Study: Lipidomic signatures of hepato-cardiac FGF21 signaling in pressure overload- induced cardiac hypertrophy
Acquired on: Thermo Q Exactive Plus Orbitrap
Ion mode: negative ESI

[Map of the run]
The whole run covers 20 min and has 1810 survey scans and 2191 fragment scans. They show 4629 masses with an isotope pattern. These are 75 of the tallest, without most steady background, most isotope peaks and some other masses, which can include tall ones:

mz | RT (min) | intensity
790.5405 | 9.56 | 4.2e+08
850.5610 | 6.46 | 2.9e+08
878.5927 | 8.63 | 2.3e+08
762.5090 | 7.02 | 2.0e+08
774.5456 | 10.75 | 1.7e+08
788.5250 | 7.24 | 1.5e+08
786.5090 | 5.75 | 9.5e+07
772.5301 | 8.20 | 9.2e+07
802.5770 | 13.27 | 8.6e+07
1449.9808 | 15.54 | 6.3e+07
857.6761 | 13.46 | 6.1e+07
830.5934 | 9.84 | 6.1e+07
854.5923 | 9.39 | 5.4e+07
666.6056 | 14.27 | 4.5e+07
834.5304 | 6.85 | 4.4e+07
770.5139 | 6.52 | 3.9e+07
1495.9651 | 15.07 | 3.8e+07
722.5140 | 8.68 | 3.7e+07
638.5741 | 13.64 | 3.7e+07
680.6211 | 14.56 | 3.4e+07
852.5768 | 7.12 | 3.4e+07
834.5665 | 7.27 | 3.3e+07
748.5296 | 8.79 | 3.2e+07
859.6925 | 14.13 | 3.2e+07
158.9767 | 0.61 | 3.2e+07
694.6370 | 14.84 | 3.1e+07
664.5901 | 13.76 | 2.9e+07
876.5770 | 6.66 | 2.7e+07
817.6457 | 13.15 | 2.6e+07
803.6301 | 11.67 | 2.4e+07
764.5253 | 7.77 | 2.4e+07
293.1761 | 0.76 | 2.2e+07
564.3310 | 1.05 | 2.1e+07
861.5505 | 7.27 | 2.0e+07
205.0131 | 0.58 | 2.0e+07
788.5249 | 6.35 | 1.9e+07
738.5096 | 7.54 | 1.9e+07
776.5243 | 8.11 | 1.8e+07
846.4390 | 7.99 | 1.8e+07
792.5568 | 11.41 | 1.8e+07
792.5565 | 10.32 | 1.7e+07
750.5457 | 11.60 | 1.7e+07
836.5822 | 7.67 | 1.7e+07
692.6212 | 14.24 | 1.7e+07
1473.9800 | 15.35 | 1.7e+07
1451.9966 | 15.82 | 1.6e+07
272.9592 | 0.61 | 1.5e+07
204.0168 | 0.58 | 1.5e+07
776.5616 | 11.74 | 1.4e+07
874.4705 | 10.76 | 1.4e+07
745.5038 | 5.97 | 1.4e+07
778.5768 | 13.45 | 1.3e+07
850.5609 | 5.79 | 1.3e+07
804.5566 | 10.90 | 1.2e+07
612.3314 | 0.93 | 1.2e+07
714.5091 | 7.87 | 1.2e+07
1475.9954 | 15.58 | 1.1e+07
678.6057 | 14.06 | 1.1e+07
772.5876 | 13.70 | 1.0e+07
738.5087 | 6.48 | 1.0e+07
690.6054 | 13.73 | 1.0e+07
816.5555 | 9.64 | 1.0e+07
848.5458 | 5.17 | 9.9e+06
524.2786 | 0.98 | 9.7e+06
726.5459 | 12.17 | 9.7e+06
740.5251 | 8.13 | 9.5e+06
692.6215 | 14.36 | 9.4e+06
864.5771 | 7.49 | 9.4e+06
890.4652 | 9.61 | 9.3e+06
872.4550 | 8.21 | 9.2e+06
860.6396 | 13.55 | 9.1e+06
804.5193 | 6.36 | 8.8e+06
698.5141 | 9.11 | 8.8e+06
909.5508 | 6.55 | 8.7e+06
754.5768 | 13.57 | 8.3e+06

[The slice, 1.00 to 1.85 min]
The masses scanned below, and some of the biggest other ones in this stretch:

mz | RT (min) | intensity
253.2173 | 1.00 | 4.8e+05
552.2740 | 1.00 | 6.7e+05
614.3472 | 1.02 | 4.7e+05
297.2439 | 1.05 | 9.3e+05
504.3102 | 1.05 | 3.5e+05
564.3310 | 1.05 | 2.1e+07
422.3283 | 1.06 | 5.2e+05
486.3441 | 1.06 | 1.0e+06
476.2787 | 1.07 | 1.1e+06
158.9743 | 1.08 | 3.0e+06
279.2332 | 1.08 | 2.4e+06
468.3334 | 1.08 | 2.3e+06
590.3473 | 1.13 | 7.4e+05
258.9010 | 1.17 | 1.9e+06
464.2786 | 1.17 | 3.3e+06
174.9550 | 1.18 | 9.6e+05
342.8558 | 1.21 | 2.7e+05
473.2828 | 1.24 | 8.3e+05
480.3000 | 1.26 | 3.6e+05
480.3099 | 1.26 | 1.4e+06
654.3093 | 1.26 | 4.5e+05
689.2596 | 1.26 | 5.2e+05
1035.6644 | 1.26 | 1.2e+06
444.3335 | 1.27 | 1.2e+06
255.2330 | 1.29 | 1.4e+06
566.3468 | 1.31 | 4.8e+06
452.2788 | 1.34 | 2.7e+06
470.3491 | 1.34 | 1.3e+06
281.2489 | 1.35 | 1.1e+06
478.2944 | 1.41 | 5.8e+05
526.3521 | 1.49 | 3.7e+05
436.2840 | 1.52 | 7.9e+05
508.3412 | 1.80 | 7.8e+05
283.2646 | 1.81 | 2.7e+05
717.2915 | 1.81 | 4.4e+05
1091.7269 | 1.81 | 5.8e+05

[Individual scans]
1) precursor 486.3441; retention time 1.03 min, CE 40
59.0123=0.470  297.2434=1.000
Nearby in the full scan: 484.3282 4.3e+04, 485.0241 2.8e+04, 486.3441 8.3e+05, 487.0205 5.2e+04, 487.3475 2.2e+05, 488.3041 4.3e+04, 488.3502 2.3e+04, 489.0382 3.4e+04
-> Ion formula probably C26H48NO7-.
Annotated peaks: 297.2434 C18H33O3-

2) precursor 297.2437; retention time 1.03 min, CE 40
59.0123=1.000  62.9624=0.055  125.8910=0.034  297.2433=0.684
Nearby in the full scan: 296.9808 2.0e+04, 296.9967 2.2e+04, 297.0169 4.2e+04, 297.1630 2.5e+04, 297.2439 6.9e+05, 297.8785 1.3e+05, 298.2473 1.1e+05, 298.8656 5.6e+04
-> Elutes with scan 1, which has this ion among its fragments, so it may be a piece formed before the scan. From this scan alone: Ion formula probably C18H33O3-. May be an in-source fragment. Much of the strong signal is not assigned to this ion.

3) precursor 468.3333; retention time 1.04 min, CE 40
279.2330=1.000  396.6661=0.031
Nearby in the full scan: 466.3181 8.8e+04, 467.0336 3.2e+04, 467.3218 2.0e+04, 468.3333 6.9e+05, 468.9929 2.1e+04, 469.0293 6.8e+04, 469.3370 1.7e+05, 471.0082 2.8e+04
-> Ion formula probably C26H46NO6-.
Annotated peaks: 279.2330 C18H31O2-

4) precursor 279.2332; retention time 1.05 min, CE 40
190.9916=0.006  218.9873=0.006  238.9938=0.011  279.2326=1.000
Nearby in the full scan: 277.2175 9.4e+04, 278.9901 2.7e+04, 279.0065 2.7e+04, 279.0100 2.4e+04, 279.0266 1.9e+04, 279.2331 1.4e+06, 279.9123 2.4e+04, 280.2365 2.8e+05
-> Elutes with scan 3, which has this ion among its fragments, so it may be a piece formed before the scan. Going by this scan only: The ion is C18H31O2-. May be an in-source fragment.

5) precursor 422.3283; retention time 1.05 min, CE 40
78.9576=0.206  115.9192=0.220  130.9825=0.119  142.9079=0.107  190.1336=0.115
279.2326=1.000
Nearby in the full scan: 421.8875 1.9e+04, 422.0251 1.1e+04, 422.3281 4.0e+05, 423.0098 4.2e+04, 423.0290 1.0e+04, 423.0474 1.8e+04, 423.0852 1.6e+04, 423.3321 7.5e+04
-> Ion formula probably C25H44NO4-. Class: Fatty Acyls.
Annotated peaks: 279.2326 C18H31O2-

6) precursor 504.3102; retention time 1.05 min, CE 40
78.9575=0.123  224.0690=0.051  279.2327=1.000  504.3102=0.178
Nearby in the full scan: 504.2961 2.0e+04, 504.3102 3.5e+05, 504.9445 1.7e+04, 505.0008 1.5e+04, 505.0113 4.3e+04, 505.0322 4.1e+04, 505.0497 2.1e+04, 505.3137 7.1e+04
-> C25H47NO7P-; most likely C25H48NO7P as [M-H]-. No structure assigned. Class: Glycerophospholipids.
Annotated peaks: 504.3102 precursor | 279.2327 C18H31O2- | 224.0690 C7H15NO5P-
Chance of each structure for C25H48NO7P [M-H]-: CCCCCC=CCC=CCCCCCCCC(=O)OCC(O)COP(=O)(O)OCCN(C)C (in silico) (13%) | CCCCCC=CCC=CCCCCCCCC(=O)OC(CO)COP(=O)(O)OCCN(C)C (13%) | something else (74%)

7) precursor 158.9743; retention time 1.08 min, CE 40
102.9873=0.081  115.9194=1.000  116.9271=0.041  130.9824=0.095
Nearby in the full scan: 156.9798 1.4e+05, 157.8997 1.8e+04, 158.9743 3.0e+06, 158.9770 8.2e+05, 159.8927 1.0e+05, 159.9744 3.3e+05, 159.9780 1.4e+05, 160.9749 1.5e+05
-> Reads as inorganic or metal-containing ion.

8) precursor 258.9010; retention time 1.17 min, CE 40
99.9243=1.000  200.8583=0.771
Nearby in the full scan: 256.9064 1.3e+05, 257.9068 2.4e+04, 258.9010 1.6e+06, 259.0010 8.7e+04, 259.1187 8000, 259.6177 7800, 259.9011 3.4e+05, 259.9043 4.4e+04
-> Reads as inorganic or metal-containing ion.

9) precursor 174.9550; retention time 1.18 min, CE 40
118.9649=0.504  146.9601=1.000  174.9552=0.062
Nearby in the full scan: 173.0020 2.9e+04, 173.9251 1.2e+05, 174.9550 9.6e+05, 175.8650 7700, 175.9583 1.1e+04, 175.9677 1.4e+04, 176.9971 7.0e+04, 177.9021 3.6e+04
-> Reads as inorganic or metal-containing ion. This scan alone may not settle the call.

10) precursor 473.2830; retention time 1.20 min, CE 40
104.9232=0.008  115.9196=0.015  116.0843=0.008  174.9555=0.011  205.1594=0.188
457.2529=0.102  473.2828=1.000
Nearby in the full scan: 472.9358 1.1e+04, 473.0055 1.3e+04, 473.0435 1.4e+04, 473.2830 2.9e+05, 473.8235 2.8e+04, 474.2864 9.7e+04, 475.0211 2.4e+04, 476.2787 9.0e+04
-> Ion formula probably C28H42O4P-.
Annotated peaks: 473.2828 precursor | 205.1594 C14H21O-
Chance of each structure for C28H43O4P [M-H]-: CC(C)(C)CC(C)(C)c1ccc(OP(=O)(O)Oc2ccc(C(C)(C)CC(C)(C)C)cc2)cc1 (35%) | something else (65%)

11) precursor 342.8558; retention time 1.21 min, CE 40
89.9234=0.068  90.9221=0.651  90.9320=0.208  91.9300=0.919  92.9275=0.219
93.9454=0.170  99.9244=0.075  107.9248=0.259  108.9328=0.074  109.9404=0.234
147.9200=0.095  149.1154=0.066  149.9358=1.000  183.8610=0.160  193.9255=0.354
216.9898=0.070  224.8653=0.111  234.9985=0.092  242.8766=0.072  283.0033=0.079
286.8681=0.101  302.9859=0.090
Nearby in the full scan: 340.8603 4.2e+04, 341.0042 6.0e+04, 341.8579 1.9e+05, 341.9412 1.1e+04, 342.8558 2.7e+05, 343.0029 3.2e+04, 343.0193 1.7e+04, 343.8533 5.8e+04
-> Reads as inorganic or metal-containing ion.

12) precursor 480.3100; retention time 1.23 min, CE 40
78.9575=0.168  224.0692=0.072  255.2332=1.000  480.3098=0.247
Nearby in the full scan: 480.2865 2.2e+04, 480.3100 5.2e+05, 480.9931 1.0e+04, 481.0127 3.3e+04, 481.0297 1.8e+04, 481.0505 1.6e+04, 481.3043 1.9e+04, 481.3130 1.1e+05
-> C23H47NO7P-; most likely C23H48NO7P as [M-H]-. No structure assigned. Class: Glycerophospholipids.
Annotated peaks: 480.3098 precursor | 255.2332 C16H31O2- | 224.0692 C7H15NO5P-

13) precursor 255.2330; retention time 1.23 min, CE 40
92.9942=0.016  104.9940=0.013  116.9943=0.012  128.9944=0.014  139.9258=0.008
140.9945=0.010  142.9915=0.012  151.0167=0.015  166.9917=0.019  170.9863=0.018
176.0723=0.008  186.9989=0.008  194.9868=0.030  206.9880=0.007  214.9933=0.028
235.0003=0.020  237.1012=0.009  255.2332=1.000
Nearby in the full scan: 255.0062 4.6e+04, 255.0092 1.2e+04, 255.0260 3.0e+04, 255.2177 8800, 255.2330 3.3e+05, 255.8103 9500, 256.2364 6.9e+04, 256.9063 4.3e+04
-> Elutes with scan 12, which has this ion among its fragments, so it may be a piece formed before the scan. From this scan alone: The ion is C16H31O2-. May be an in-source fragment.

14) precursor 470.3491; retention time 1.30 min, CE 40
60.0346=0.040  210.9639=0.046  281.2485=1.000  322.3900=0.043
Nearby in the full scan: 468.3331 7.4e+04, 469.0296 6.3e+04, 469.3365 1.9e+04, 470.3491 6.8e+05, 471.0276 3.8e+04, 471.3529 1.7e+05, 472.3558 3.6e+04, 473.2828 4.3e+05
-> The ion is C26H48NO6-.
Annotated peaks: 281.2485 C18H33O2-

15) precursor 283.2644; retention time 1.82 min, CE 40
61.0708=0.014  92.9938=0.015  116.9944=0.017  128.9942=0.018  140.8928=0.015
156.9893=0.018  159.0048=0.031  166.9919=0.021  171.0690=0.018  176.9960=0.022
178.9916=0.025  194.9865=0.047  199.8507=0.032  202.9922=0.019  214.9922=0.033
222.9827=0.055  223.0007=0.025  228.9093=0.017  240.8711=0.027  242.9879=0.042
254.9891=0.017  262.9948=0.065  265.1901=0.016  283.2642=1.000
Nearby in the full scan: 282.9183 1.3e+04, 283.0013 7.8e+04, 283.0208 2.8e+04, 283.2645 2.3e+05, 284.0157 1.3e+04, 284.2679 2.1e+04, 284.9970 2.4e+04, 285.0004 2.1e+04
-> Ion formula probably C18H35O2-. This scan alone may not settle the call.

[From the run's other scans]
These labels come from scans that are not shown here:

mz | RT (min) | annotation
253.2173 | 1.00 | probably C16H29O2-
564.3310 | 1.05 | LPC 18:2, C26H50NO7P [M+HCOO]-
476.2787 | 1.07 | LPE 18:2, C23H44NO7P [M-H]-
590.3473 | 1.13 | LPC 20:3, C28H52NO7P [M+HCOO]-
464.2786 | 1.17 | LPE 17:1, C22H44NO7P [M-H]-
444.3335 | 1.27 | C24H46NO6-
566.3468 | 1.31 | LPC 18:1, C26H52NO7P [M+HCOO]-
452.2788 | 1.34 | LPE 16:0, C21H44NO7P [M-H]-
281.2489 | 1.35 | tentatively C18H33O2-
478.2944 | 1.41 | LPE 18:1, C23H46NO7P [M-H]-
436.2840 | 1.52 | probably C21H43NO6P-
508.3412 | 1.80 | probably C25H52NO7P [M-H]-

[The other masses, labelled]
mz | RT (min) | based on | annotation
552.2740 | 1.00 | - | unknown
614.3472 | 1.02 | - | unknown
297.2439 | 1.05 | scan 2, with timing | C18H33O3-, probably an in-source fragment of the molecule that gives 486.3441 (tentatively C26H48NO7-)
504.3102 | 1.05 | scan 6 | probably C25H48NO7P [M-H]-
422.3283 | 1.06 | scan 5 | tentatively C25H44NO4-
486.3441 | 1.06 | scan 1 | tentatively C26H48NO7-
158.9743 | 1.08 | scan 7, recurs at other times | probably an inorganic or metal-containing ion (perhaps background, or a peak's tail)
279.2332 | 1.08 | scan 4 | probably C18H31O2-
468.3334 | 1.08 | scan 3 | tentatively C26H46NO6-
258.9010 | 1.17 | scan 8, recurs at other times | probably an inorganic or metal-containing ion (perhaps background, or a peak's tail)
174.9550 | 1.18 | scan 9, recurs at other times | probably an inorganic or metal-containing ion (perhaps background, or a peak's tail)
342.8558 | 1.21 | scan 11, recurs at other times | probably an inorganic or metal-containing ion (perhaps background, or a peak's tail)
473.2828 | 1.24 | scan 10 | tentatively C28H42O4P-
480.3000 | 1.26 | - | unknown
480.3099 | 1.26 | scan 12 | probably C23H48NO7P [M-H]-
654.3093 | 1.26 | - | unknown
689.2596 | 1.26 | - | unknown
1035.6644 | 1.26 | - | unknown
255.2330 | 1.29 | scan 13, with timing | C16H31O2-, probably an in-source fragment of the molecule that gives 480.3099 (C23H48NO7P)
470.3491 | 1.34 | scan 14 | C26H48NO6-
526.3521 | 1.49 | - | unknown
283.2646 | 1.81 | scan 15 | tentatively C18H35O2-
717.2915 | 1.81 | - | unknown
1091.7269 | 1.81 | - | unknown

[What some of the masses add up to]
- At 1.26 min, 2 masses probably come from one molecule, C23H48NO7P: 480.3099 [M-H]- and 255.2330 fragment.